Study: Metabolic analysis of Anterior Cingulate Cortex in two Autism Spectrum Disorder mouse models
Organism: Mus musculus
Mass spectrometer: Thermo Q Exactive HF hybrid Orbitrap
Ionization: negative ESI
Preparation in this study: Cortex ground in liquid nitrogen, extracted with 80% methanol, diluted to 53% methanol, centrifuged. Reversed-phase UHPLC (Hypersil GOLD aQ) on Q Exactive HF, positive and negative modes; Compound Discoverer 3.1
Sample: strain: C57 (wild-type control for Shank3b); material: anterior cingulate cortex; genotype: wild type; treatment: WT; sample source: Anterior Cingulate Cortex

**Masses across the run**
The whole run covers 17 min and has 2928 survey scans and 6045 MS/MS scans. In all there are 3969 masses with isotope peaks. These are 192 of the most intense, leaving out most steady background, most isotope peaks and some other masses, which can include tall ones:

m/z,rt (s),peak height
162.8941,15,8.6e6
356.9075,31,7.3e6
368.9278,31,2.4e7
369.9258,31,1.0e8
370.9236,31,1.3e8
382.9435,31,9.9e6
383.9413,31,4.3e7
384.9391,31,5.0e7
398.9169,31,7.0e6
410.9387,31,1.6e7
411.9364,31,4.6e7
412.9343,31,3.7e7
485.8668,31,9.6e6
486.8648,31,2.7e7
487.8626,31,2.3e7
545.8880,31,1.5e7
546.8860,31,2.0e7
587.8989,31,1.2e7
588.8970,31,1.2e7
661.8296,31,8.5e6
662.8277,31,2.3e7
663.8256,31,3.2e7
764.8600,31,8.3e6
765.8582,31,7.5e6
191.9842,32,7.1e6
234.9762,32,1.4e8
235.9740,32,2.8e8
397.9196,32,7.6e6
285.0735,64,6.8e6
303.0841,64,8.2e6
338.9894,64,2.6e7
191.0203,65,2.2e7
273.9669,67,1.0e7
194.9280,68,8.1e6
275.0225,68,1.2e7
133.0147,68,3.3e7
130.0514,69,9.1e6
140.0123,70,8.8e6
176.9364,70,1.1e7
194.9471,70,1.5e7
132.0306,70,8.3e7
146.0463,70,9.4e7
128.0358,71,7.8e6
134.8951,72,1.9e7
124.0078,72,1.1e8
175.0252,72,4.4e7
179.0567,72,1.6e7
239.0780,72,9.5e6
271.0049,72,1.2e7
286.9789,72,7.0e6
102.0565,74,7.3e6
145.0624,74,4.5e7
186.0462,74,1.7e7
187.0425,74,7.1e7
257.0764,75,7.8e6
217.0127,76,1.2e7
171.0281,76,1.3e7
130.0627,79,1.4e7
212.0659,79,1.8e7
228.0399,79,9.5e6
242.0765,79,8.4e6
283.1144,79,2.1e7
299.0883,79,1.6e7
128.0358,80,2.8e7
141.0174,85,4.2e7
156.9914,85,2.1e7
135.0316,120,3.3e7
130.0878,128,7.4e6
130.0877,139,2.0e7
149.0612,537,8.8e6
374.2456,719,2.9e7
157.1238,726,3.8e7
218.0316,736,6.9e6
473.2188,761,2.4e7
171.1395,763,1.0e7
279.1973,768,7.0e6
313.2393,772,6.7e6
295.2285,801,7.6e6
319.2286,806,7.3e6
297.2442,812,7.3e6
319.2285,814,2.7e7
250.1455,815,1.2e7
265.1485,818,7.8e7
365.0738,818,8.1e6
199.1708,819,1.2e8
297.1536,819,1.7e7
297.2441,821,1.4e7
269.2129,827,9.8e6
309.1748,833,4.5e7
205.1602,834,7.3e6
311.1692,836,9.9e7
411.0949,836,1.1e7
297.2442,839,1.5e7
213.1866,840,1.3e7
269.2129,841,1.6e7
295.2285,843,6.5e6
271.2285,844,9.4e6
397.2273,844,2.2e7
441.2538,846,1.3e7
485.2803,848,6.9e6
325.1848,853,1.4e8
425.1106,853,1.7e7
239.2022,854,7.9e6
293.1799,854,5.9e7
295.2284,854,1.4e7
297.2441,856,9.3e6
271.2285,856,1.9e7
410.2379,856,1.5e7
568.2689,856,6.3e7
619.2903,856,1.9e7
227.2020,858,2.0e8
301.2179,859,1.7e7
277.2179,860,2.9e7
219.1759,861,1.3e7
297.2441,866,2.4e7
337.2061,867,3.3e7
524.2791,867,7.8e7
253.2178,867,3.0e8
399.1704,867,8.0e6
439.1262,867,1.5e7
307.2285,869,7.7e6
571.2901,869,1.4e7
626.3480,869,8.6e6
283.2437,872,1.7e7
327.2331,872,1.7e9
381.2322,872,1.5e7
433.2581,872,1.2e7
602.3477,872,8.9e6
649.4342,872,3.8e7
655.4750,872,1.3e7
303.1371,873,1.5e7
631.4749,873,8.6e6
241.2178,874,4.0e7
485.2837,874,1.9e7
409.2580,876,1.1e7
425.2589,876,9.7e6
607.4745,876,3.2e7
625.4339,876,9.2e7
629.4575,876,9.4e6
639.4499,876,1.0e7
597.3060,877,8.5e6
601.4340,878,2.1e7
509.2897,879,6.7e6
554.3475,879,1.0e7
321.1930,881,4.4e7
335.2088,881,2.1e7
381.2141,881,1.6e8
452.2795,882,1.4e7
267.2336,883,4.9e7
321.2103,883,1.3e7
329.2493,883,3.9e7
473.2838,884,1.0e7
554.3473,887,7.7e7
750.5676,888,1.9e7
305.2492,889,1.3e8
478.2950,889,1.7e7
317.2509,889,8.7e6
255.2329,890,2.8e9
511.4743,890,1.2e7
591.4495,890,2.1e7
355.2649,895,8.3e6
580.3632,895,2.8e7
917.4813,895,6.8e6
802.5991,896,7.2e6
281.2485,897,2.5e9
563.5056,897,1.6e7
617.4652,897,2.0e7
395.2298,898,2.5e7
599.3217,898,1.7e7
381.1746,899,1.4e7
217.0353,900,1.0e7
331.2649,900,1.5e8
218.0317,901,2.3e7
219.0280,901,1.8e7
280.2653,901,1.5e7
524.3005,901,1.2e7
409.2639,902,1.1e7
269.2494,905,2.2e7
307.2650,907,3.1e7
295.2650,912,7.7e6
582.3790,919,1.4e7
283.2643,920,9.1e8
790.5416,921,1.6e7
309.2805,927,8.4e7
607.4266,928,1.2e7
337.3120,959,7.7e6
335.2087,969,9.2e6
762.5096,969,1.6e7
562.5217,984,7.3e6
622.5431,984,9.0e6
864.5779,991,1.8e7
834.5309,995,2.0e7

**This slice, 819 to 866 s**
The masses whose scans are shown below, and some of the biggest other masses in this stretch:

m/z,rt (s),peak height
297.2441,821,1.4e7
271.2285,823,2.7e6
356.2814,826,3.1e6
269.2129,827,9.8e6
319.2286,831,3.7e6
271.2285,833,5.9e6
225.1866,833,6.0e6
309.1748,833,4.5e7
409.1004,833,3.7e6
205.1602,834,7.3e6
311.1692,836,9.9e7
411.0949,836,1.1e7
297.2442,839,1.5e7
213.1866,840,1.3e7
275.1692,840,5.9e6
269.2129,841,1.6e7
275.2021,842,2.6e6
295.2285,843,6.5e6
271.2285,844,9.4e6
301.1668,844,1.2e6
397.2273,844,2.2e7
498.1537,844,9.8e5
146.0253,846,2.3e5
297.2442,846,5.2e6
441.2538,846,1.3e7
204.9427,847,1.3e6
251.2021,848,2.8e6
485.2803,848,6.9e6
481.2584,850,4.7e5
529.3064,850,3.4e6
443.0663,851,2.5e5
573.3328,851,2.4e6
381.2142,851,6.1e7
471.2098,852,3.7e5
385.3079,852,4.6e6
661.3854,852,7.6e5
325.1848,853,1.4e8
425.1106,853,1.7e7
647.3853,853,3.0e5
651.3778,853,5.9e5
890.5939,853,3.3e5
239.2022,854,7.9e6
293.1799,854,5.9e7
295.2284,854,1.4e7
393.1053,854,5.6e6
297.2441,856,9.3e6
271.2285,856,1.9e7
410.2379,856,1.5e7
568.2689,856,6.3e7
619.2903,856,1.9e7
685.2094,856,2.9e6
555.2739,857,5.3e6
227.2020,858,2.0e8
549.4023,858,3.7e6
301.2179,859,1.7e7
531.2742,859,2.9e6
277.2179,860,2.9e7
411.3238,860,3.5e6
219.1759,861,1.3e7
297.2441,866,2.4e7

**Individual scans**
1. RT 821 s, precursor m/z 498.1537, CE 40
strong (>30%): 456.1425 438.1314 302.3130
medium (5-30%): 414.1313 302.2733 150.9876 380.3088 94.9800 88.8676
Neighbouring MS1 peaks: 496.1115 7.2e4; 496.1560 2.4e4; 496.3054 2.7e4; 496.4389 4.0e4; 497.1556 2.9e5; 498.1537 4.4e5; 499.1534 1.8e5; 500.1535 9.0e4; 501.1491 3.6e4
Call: Losses from the precursor: C2H2O to 456.1425, C2H4O2 to 438.1314.

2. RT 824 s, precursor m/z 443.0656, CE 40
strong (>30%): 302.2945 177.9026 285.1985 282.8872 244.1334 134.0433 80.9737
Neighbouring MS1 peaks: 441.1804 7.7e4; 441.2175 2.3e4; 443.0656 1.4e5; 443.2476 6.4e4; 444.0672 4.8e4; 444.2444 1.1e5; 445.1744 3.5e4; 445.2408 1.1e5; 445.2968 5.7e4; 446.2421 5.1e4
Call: Likely inorganic or metal-containing ion. This scan alone may not settle the call.

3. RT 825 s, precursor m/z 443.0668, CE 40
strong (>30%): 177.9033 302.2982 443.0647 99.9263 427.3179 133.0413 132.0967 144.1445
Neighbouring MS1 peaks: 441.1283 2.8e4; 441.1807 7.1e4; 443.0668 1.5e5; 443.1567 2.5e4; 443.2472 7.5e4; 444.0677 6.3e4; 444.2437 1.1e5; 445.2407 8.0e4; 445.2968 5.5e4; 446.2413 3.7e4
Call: Likely inorganic or metal-containing ion. This scan alone may not settle the call.

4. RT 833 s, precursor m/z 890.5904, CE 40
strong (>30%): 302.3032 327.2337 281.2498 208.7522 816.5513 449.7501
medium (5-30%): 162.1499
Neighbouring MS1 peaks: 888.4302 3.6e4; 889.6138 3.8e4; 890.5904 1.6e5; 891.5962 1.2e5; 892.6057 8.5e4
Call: Best ion formula, uncertain: C50H85NO10P-. This scan alone may not settle the call.

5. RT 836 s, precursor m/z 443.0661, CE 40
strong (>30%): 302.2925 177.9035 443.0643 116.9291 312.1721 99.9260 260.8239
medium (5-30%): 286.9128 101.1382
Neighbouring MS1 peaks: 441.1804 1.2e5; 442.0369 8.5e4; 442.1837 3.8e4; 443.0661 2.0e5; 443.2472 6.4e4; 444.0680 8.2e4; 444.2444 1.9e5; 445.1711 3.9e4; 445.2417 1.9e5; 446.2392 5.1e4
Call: Likely inorganic or metal-containing ion.

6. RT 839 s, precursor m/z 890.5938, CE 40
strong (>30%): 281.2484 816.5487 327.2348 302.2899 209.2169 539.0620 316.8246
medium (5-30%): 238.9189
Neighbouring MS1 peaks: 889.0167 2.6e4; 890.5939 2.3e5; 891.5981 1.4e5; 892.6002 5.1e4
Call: Composition C50H85NO10P-; not identified further. This scan alone may not settle the call.

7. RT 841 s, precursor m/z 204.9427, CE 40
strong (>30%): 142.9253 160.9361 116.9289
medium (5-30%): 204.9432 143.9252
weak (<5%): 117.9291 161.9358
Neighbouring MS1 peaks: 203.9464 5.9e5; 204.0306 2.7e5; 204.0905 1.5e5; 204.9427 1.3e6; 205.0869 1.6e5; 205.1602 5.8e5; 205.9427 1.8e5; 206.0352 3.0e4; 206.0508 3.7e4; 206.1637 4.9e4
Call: Likely inorganic or metal-containing ion.

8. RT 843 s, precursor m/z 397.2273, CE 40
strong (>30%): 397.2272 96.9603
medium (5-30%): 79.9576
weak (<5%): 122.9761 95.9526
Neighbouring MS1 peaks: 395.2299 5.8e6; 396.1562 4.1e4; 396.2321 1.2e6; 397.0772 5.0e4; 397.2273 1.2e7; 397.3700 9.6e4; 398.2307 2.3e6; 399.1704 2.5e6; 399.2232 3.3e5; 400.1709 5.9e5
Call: Tentatively 2-[2-(2-dodecoxyethoxy)ethoxy]ethyl hydrogen sulfate, CCCCCCCCCCCCOCCOCCOCCOS(=O)(=O)O or a related isomer (C18H38O7S, [M-H]-).
Peak formulas, by exact mass: 397.2272 C18H37O7S- precursor; 122.9761 C2H3O4S-; 96.9603 HO4S-

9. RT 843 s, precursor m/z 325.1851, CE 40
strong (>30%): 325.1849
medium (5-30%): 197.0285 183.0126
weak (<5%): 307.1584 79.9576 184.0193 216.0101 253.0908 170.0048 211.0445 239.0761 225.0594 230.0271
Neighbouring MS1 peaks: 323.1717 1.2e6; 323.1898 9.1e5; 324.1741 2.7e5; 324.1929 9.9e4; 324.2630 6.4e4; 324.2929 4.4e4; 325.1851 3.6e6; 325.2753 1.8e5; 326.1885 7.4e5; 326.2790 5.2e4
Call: Tentatively 4-dodecan-6-ylbenzenesulfonic acid, CCCCCCC(CCCCC)c1ccc(S(=O)(=O)O)cc1 or a related isomer (C18H30O3S, [M-H]-). Likely class: Benzene and substituted derivatives.
Peak formulas, by exact mass: 325.1849 C18H29O3S- precursor; 197.0285 C9H9O3S- (loss of C9H20); 183.0126 C8H7O3S- (loss of C10H22)

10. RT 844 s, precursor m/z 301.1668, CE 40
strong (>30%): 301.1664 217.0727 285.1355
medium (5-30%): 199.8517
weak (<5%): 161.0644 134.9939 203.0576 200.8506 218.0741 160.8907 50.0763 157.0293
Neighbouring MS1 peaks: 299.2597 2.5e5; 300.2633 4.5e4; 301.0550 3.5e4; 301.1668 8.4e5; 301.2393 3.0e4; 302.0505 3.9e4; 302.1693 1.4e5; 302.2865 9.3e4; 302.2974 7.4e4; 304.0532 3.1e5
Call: Formula candidates: C15H25O6-, score 0.80. The first would be C15H26O6 as [M-H]-. Under C15H25O6-: assigned ions: 285.1355 C14H21O6-, 217.0727 C9H13O6-, 134.9939 C3H3O6-.

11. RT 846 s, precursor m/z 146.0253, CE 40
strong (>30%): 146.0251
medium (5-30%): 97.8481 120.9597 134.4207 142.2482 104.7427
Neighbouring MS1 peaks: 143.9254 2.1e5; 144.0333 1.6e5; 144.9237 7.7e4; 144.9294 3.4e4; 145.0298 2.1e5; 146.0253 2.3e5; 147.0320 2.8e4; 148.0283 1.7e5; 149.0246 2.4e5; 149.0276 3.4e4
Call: Best ion formula, uncertain: C8H4NO2-. This scan alone may not settle the call.

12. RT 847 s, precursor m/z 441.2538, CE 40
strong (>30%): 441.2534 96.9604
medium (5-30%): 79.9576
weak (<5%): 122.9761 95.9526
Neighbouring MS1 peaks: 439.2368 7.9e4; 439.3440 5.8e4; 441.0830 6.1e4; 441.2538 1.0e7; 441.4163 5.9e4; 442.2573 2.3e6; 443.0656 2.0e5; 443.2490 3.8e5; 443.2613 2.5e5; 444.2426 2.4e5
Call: Tentatively CCCCCCCCCCCCOCCOCCOCCOCCOS(=O)(=O)O or a related isomer (C20H42O8S, [M-H]-).
Peak formulas, by exact mass: 441.2534 C20H41O8S- precursor; 122.9761 C2H3O4S-; 96.9604 HO4S-

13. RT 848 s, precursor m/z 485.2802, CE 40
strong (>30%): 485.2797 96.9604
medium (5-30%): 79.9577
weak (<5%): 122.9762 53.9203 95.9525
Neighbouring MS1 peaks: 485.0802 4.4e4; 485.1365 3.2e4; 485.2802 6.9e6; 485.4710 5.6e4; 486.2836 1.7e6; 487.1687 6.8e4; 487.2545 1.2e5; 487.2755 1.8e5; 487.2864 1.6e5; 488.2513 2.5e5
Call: Tentatively C12-alkyl-5-ethoxy-sulfate, CCCCCCCCCCCCOCCOCCOCCOCCOCCOS(=O)(=O)O or a related isomer (C22H46O9S, [M-H]-). Likely class: Organic sulfuric acids and derivatives.
Peak formulas, by exact mass: 485.2797 C22H45O9S- precursor; 122.9762 C2H3O4S-; 96.9604 HO4S-

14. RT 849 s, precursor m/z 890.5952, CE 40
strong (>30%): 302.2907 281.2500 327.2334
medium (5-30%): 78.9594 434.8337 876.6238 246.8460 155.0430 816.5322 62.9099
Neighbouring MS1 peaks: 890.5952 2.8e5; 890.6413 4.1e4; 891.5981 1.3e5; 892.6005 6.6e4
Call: Composition C50H85NO10P-; not identified further. This scan alone may not settle the call. Some main peaks are unassigned, so the spectrum may be mixed.

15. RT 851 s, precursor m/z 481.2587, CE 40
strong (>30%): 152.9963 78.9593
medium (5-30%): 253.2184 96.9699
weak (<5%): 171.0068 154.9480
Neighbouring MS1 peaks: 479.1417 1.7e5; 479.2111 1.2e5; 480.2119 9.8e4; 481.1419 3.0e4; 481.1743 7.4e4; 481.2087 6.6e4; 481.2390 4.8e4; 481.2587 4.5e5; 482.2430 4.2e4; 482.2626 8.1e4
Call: Probably LPG 16:1, C22H43O9P, as [M-H]-.
Peak formulas, by exact mass: 253.2184 C16H29O2-; 171.0068 C3H8O6P-; 152.9963 C3H6O5P-; 96.9699 H2O4P-; 78.9593 O3P-

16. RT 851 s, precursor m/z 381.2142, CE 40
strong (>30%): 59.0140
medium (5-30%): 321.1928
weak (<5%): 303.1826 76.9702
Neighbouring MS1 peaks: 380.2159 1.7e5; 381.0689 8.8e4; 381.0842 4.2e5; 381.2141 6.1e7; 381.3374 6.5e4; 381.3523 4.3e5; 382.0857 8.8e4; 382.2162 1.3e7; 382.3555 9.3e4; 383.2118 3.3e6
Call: The ion is best explained as C17H33O9-.
Peak formulas, by exact mass: 321.1928 C15H29O7- (loss of C2H4O2); 59.0140 C2H3O2-

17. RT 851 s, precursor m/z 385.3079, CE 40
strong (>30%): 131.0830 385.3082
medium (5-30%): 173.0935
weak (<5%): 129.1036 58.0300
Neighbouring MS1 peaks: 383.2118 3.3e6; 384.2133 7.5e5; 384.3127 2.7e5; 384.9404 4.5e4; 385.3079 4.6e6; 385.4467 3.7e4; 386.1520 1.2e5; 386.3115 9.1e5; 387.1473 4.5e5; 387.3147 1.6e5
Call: Likely 3-hydroxyhexadecanoyl ornithine, CCCCCCCCCCCCCC(O)CC(=O)NC(CCCN)C(=O)O or a close isomer (C21H42N2O4, [M-H]-).
Ranked candidates for C21H42N2O4 [M-H]-: 3-hydroxyhexadecanoyl ornithine, CCCCCCCCCCCCCC(O)CC(=O)NC(CCCN)C(=O)O, p=0.50; other, p=0.50
Peak formulas, by exact mass: 385.3082 C21H41N2O4- precursor; 173.0935 C7H13N2O3-; 131.0830 C5H11N2O2-; 129.1036 C6H13N2O-

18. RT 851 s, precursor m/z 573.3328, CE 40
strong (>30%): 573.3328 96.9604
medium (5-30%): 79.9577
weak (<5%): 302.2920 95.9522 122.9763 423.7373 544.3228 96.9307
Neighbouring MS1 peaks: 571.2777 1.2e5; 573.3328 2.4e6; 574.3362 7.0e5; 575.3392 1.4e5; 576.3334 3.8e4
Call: C26H53O11S-; most likely C26H54O11S as [M-H]-. No structure assigned. Likely class: Organic sulfuric acids and derivatives.
Ranked candidates for C26H54O11S [M-H]-: CCCCCCCCCCCCOCCOCCOCCOCCOCCOCCOCCOS(=O)(=O)O, p=0.46; other, p=0.54
Peak formulas, by exact mass: 573.3328 C26H53O11S- precursor; 122.9763 C2H3O4S-; 96.9604 HO4S-

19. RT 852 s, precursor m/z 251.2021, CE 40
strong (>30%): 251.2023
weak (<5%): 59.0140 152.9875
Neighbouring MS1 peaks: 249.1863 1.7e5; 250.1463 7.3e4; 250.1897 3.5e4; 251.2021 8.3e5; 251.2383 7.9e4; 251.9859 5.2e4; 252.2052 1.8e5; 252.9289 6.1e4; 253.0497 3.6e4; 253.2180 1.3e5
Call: Composition C16H27O2-; not identified further. This ion alone may not settle the call.
Peak formulas, by exact mass: 251.2023 C16H27O2- precursor; 59.0140 C2H3O2- (loss of C14H24)

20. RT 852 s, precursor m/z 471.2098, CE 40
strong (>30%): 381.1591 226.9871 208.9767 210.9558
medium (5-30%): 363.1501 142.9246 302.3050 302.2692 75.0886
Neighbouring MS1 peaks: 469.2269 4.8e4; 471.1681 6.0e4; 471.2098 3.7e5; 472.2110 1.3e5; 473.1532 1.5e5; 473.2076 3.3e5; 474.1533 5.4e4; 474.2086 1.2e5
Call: Formula candidates: C23H36ClN2O4S-, score 0.15.

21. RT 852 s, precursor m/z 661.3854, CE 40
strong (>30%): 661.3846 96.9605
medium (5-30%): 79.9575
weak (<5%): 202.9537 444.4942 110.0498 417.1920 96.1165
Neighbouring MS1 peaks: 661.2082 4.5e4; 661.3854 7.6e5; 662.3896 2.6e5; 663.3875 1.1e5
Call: Best ion formula, uncertain: C30H61O13S-.
Ranked candidates for C30H62O13S [M-H]-: CCCCCCCCCCCCOCCOCCOCCOCCOCCOCCOCCOCCOCCOS(=O)(=O)O, p=0.43; CCCCCCCCCCCCC(CCCCCCCCCCCCCCCCCOOOOOOOOO)OS(=O)(=O)O, p=0.08; other, p=0.49
Peak formulas, by exact mass: 661.3846 C30H61O13S- precursor; 96.9605 HO4S-

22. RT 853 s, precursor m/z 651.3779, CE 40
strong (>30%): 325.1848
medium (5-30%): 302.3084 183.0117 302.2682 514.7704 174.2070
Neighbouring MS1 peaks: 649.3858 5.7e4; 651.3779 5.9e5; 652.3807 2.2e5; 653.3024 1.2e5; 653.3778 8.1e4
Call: Elutes with scan 9, and the two masses fit one molecule, C18H30O3S, as [M-H]- there and [2M-H]- here. So this ion is probably C36H59O6S2-.
Peak formulas, by exact mass: 325.1848 C18H29O3S-; 183.0117 C8H7O3S-

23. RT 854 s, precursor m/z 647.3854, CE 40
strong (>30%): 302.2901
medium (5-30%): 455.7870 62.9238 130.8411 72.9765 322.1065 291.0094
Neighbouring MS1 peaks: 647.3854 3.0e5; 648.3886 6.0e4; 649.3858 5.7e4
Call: Formula candidates: C27H60N4O9PS-, score 0.27.

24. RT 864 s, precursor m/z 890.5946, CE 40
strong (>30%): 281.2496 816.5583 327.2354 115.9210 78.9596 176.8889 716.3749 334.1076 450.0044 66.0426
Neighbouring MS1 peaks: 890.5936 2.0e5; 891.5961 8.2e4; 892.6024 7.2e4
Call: Fragments are those of a phosphatidylcholine. Mass fits PC 18:1_22:6, C48H82NO8P, as [M+CH3COO]-.
Peak formulas, by exact mass: 816.5583 C47H79NO8P- (loss of C3H6O2); 334.1076 C13H21NO7P-; 281.2496 C18H33O2-; 78.9596 O3P-

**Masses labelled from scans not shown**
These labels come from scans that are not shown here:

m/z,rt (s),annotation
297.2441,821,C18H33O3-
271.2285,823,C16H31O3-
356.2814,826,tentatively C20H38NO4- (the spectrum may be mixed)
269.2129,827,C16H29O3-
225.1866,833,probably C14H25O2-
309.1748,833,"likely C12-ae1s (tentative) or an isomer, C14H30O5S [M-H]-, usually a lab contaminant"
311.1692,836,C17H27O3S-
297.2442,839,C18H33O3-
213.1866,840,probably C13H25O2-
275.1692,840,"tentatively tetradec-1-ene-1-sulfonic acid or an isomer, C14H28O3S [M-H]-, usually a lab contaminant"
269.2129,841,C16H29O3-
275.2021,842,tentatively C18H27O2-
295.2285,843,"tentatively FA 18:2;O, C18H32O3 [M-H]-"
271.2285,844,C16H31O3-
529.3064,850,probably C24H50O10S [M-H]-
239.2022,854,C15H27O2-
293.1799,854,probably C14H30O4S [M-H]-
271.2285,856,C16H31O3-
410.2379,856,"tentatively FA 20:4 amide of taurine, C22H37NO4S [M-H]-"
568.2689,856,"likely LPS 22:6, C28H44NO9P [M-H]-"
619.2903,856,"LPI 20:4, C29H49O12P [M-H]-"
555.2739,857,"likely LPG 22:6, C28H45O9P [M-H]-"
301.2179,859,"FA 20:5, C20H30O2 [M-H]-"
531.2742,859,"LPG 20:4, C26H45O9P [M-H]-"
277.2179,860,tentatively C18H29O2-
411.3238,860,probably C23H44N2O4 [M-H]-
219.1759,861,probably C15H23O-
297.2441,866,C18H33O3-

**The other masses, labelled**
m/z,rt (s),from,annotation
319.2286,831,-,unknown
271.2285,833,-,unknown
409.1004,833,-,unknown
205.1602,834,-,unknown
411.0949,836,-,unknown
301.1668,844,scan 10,unknown
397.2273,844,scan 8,"tentatively 2-[2-(2-dodecoxyethoxy)ethoxy]ethyl hydrogen sulfate or an isomer, C18H38O7S [M-H]-, usually a lab contaminant"
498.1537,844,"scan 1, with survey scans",probably an isotope peak of 497.1541
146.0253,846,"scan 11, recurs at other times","tentatively C8H4NO2- (perhaps background, or a peak's tail)"
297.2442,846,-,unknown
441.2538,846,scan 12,"tentatively CCCCCCCCCCCCOCCOCCOCCOCCOS(=O)(=O)O or an isomer, C20H42O8S [M-H]-, usually a lab contaminant"
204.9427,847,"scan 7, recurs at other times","probably an inorganic or metal-containing ion (perhaps background, or a peak's tail)"
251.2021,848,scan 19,probably C16H27O2-
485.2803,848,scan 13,"tentatively C12-alkyl-5-ethoxy-sulfate or an isomer, C22H46O9S [M-H]-, usually a lab contaminant"
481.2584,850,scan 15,"likely LPG 16:1, C22H43O9P [M-H]-"
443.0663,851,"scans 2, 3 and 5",probably an inorganic or metal-containing ion
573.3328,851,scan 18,probably C26H54O11S [M-H]-
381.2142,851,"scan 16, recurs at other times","C17H33O9- (perhaps background, or a peak's tail)"
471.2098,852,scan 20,unknown
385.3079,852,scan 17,"likely 3-hydroxyhexadecanoyl ornithine or an isomer, C21H42N2O4 [M-H]-"
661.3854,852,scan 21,tentatively C30H61O13S-
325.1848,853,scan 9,"tentatively 4-dodecan-6-ylbenzenesulfonic acid or an isomer, C18H30O3S [M-H]-, usually a lab contaminant"
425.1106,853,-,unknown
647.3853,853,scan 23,unknown
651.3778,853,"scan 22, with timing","probably [2M-H]- of the molecule that gives 325.1848 (tentatively 4-dodecan-6-ylbenzenesulfonic acid or an isomer), usually a lab contaminant"
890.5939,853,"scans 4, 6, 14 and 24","PC 18:1_22:6, C48H82NO8P [M+CH3COO]-"
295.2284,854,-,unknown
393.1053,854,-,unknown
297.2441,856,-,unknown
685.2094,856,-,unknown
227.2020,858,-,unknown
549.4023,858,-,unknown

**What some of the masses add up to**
- At 853 s, 2 masses probably come from one molecule, tentatively 4-dodecan-6-ylbenzenesulfonic acid or an isomer (C18H30O3S), usually a lab contaminant: 325.1848 [M-H]- and 651.3778 [2M-H]-.